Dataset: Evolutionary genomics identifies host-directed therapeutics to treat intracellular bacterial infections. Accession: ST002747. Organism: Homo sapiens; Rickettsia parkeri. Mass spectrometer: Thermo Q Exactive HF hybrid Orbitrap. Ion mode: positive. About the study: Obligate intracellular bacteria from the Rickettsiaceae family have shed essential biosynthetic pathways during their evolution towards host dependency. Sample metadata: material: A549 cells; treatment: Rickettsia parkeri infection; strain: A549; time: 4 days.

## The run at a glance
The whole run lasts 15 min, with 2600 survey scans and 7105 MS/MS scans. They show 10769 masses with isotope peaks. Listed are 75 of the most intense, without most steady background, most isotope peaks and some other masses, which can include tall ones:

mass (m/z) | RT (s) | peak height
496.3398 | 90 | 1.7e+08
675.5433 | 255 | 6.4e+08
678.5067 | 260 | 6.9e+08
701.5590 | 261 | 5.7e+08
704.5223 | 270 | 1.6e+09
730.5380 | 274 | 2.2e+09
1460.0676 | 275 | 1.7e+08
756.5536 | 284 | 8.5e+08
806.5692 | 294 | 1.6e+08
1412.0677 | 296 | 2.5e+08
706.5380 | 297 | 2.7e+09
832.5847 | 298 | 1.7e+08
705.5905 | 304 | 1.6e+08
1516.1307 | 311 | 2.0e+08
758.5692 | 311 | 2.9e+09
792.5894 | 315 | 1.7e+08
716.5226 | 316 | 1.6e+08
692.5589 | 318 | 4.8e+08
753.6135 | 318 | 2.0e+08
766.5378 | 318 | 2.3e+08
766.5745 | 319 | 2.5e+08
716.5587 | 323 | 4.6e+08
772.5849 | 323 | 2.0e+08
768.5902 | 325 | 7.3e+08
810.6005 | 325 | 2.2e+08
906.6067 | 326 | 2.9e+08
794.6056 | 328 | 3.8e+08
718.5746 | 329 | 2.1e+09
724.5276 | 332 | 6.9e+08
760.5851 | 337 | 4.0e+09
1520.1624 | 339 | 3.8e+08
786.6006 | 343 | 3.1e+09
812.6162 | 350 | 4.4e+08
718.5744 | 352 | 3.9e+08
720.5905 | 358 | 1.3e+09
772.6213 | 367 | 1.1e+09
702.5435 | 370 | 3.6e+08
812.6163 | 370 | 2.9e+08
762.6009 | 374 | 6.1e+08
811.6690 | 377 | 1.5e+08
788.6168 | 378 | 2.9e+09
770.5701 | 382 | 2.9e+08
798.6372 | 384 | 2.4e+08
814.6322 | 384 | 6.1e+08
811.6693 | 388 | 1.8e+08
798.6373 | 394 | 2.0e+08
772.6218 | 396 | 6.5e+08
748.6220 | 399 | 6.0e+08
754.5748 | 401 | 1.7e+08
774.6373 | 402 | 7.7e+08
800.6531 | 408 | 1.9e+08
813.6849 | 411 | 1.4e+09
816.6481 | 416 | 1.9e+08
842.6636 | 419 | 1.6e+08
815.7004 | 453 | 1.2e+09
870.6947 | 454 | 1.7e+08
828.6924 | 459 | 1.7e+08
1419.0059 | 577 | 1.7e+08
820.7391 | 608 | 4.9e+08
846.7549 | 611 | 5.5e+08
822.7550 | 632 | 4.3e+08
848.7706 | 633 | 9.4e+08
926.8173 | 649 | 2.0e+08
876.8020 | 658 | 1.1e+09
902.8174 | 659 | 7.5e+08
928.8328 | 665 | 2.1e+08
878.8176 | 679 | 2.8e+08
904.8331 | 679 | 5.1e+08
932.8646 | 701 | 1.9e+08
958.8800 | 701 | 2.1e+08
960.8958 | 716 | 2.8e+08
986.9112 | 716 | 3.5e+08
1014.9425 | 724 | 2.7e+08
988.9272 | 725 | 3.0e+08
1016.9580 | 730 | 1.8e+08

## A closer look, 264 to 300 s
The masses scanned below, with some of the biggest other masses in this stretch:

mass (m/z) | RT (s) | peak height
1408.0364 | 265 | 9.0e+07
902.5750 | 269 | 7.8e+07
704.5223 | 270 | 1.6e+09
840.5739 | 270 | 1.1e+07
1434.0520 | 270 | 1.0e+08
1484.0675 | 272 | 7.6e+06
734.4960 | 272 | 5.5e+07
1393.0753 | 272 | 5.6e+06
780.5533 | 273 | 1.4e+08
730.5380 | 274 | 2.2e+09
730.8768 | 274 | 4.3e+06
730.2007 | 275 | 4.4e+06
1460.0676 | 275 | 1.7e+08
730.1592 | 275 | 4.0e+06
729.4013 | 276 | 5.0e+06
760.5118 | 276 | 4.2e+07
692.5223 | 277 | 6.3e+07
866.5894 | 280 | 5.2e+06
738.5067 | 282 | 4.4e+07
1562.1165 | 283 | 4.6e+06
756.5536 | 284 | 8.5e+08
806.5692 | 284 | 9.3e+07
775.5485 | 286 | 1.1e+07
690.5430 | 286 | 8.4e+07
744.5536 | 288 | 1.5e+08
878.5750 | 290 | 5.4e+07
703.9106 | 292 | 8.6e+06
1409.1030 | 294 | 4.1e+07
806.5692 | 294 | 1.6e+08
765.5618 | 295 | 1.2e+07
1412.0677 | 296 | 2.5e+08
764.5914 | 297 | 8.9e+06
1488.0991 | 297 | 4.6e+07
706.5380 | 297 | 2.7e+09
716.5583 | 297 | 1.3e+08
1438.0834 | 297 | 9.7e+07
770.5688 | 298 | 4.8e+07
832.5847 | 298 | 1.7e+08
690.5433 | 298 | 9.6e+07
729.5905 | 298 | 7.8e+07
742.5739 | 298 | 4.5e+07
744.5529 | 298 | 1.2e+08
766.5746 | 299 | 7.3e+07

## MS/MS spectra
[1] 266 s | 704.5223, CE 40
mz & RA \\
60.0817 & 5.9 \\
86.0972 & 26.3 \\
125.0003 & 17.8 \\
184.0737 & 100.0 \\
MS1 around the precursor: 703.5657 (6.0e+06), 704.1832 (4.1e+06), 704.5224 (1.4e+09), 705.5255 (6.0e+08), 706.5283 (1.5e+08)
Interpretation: Fragments are those of a phosphatidylcholine. Mass fits PC 30:1, C38H74NO8P, as [M+H]+.
Fragment ions: 184.0737 C5H15NO4P+ | 125.0003 C2H6O4P+ | 86.0972 C5H12N+ | 60.0817 C3H10N+

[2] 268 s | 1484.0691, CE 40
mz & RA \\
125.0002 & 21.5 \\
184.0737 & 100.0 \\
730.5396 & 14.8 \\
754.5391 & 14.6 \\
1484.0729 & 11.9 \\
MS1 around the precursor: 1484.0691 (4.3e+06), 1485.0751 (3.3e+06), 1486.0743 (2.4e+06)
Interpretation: Likely the lipid PE 36:3 (C41H76NO8P, [2M+H]+). This ion alone may not settle the call.
Fragment ions: 1484.0729 precursor | 184.0737 C5H15NO4P+ | 125.0002 C2H6O4P+

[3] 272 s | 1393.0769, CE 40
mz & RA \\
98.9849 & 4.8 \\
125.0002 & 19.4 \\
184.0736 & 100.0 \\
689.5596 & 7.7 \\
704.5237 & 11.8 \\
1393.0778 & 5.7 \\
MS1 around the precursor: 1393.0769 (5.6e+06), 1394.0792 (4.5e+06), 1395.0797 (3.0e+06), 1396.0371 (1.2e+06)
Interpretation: A weak lead: PC O-30:2, C38H74NO7P, [2M+NH4]+. This ion alone may not settle the call.
Fragment ions: 1393.0778 precursor | 125.0002 C2H6O4P+ | 98.9849 H4O4P+

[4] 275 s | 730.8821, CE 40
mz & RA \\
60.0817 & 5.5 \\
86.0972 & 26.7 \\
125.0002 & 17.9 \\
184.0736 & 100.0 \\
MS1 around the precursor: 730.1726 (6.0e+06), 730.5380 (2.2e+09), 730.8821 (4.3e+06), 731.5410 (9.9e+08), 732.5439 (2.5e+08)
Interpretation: By mass alone: 86.0972 C5H12N+, 60.0817 C3H10N+. The spectrum may be mixed.

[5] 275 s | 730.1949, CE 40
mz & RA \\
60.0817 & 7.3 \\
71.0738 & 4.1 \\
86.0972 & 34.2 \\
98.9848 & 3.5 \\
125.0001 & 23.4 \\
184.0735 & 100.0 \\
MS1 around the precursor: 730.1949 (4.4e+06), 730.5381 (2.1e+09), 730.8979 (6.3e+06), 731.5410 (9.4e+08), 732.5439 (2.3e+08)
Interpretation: By mass alone: 86.0972 C5H12N+, 60.0817 C3H10N+. The spectrum may be mixed.

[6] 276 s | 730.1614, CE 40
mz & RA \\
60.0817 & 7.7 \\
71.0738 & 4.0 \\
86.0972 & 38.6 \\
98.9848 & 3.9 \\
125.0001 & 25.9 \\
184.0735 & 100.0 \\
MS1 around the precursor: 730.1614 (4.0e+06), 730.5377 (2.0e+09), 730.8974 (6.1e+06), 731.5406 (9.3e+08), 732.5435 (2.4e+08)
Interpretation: By mass alone: 86.0972 C5H12N+, 60.0817 C3H10N+. The spectrum may be mixed.

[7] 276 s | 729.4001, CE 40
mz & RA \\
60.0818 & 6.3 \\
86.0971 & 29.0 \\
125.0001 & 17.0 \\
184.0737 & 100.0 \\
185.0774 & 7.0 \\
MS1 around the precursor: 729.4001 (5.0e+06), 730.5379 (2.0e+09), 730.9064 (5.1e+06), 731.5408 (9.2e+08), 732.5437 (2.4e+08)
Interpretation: By mass alone: 86.0971 C5H12N+.

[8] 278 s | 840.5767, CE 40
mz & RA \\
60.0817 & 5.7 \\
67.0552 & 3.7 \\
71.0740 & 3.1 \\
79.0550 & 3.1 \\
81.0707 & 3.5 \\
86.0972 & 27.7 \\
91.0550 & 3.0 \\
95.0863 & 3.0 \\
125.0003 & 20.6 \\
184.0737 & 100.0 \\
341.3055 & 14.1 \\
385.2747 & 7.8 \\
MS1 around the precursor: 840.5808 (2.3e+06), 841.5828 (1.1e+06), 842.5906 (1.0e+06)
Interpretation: Likely the lipid PS 40:4 (C46H82NO10P, [M+H]+). A better scan would help confirm this.
Fragment ions: 385.2747 C18H42O6P+ | 184.0737 C5H15NO4P+ | 125.0003 C2H6O4P+ | 86.0972 C5H12N+ | 60.0817 C3H10N+

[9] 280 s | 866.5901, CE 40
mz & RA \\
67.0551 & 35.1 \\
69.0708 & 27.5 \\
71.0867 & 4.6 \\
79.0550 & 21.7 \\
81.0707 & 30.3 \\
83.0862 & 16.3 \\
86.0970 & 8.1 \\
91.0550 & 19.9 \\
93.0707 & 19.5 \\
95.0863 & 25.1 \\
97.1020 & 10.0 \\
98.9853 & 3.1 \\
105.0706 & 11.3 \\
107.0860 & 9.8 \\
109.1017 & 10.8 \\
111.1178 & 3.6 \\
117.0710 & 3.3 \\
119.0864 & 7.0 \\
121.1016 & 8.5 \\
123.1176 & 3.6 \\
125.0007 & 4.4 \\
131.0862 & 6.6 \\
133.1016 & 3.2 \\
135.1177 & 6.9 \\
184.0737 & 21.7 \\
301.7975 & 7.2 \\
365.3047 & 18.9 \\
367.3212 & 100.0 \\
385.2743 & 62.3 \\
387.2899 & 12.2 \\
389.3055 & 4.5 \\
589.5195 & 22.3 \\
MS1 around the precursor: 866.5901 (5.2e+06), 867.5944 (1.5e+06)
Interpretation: By mass alone: 135.1177 C10H15+, 131.0862 C10H11+, 121.1016 C9H13+, 119.0864 C9H11+, 109.1017 C8H13+, 107.0860 C8H11+, 105.0706 C8H9+, 97.1020 C7H13+, 95.0863 C7H11+, 93.0707 C7H9+, 91.0550 C7H7+, 86.0970 C5H12N+, 83.0862 C6H11+, 81.0707 C6H9+, 79.0550 C6H7+, 69.0708 C5H9+, 67.0551 C5H7+.

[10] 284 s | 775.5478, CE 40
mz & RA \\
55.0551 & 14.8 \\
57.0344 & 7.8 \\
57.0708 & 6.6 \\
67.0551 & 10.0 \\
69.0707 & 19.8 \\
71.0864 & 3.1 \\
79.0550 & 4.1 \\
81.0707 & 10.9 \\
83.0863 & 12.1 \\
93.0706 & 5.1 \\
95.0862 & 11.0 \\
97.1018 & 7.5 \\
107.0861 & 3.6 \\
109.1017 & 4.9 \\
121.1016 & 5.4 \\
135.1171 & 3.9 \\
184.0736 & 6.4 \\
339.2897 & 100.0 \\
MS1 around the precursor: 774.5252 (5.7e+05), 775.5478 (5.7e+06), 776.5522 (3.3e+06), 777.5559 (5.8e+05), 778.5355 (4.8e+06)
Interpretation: Tentative composition C42H80O10P+.

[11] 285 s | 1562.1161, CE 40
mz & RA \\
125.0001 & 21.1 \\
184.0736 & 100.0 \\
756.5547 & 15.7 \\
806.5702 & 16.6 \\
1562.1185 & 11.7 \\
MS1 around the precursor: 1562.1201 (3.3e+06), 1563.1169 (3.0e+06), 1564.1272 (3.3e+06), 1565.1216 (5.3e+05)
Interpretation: Tentative composition C86H160N2NaO16P2+.

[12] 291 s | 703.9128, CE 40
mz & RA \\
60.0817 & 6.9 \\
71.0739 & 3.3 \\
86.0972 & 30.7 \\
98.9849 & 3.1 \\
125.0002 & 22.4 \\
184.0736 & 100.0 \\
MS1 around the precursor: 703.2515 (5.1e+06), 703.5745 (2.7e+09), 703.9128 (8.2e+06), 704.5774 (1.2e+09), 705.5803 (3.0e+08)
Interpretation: By mass alone: 86.0972 C5H12N+, 60.0817 C3H10N+. The spectrum may be mixed.

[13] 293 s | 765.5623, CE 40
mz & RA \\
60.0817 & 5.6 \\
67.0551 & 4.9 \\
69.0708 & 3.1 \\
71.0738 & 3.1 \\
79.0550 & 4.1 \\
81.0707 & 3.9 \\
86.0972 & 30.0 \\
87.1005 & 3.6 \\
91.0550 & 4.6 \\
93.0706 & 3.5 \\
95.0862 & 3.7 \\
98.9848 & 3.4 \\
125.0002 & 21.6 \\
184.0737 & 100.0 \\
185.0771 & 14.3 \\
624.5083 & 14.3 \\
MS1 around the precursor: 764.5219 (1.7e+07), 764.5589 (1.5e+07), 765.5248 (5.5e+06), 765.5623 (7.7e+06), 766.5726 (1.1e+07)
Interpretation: Likely the lipid PC O-36:6 (C44H78NO7P, [M+H]+). The selected precursor is its M+1 isotope peak.

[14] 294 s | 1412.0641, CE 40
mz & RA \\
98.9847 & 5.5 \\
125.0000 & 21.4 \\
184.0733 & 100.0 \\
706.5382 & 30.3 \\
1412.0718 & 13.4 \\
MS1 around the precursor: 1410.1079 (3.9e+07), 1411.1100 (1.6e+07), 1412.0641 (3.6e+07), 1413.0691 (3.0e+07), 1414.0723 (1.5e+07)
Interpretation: Tentative composition C76H153N2O16P2+.
Fragment ions: 1412.0718 precursor | 125.0000 C2H6O4P+ | 98.9847 H4O4P+

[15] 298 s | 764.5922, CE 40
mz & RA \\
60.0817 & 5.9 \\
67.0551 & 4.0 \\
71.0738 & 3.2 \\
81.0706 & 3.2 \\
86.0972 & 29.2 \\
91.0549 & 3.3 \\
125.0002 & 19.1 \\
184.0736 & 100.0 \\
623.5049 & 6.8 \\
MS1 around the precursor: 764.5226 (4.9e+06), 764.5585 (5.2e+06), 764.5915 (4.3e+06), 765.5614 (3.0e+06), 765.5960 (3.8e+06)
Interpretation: By mass alone: 86.0972 C5H12N+, 60.0817 C3H10N+. The spectrum may be mixed.

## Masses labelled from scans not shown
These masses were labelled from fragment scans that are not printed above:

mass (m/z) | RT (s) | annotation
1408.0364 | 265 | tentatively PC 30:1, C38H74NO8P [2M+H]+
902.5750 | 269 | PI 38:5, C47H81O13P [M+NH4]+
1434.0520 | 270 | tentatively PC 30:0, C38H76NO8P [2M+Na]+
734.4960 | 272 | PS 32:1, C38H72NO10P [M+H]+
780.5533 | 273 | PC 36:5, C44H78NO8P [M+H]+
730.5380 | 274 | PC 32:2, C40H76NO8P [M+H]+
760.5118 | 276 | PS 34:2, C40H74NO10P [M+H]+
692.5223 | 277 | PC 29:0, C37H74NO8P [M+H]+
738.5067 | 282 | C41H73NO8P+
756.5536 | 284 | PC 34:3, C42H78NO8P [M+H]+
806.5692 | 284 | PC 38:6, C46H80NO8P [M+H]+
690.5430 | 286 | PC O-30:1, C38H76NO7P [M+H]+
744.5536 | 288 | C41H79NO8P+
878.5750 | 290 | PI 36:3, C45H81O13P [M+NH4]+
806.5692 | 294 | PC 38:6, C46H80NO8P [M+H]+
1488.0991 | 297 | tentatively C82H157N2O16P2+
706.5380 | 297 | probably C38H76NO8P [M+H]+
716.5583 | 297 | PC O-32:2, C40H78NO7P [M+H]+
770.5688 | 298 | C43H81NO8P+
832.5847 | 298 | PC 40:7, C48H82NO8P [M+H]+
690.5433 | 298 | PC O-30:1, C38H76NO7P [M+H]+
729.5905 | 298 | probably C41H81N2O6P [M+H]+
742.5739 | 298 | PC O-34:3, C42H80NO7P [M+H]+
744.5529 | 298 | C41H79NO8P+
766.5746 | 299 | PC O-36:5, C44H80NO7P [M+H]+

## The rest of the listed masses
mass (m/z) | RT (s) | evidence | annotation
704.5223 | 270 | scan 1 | PC 30:1, C38H74NO8P [M+H]+
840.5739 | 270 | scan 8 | likely PS 40:4, C46H82NO10P [M+H]+
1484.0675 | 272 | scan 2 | likely PE 36:3, C41H76NO8P [2M+H]+
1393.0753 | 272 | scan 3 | tentatively PC O-30:2, C38H74NO7P [2M+NH4]+
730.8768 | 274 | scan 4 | unknown
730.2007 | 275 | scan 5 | unknown
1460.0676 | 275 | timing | probably [2M+H]+ of the molecule that gives 730.5380 (PC 32:2)
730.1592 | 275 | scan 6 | unknown
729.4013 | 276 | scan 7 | unknown
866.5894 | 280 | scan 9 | unknown
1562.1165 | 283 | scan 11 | tentatively C86H160N2NaO16P2+
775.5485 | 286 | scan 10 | tentatively C42H80O10P+
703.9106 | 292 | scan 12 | unknown
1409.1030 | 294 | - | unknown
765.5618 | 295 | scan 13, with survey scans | probably an isotope peak of 764.5588
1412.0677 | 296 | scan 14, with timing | probably [2M+H]+ of the molecule that gives 706.5380 (C38H76NO8P)
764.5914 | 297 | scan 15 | unknown
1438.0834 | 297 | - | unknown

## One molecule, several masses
- At 274 s, 2 masses probably come from one molecule, PC 32:2 (C40H76NO8P): 730.5380 [M+H]+ and 1460.0676 [2M+H]+.
- At 297 s, 2 masses probably come from one molecule, C38H76NO8P: 706.5380 [M+H]+ and 1412.0677 [2M+H]+.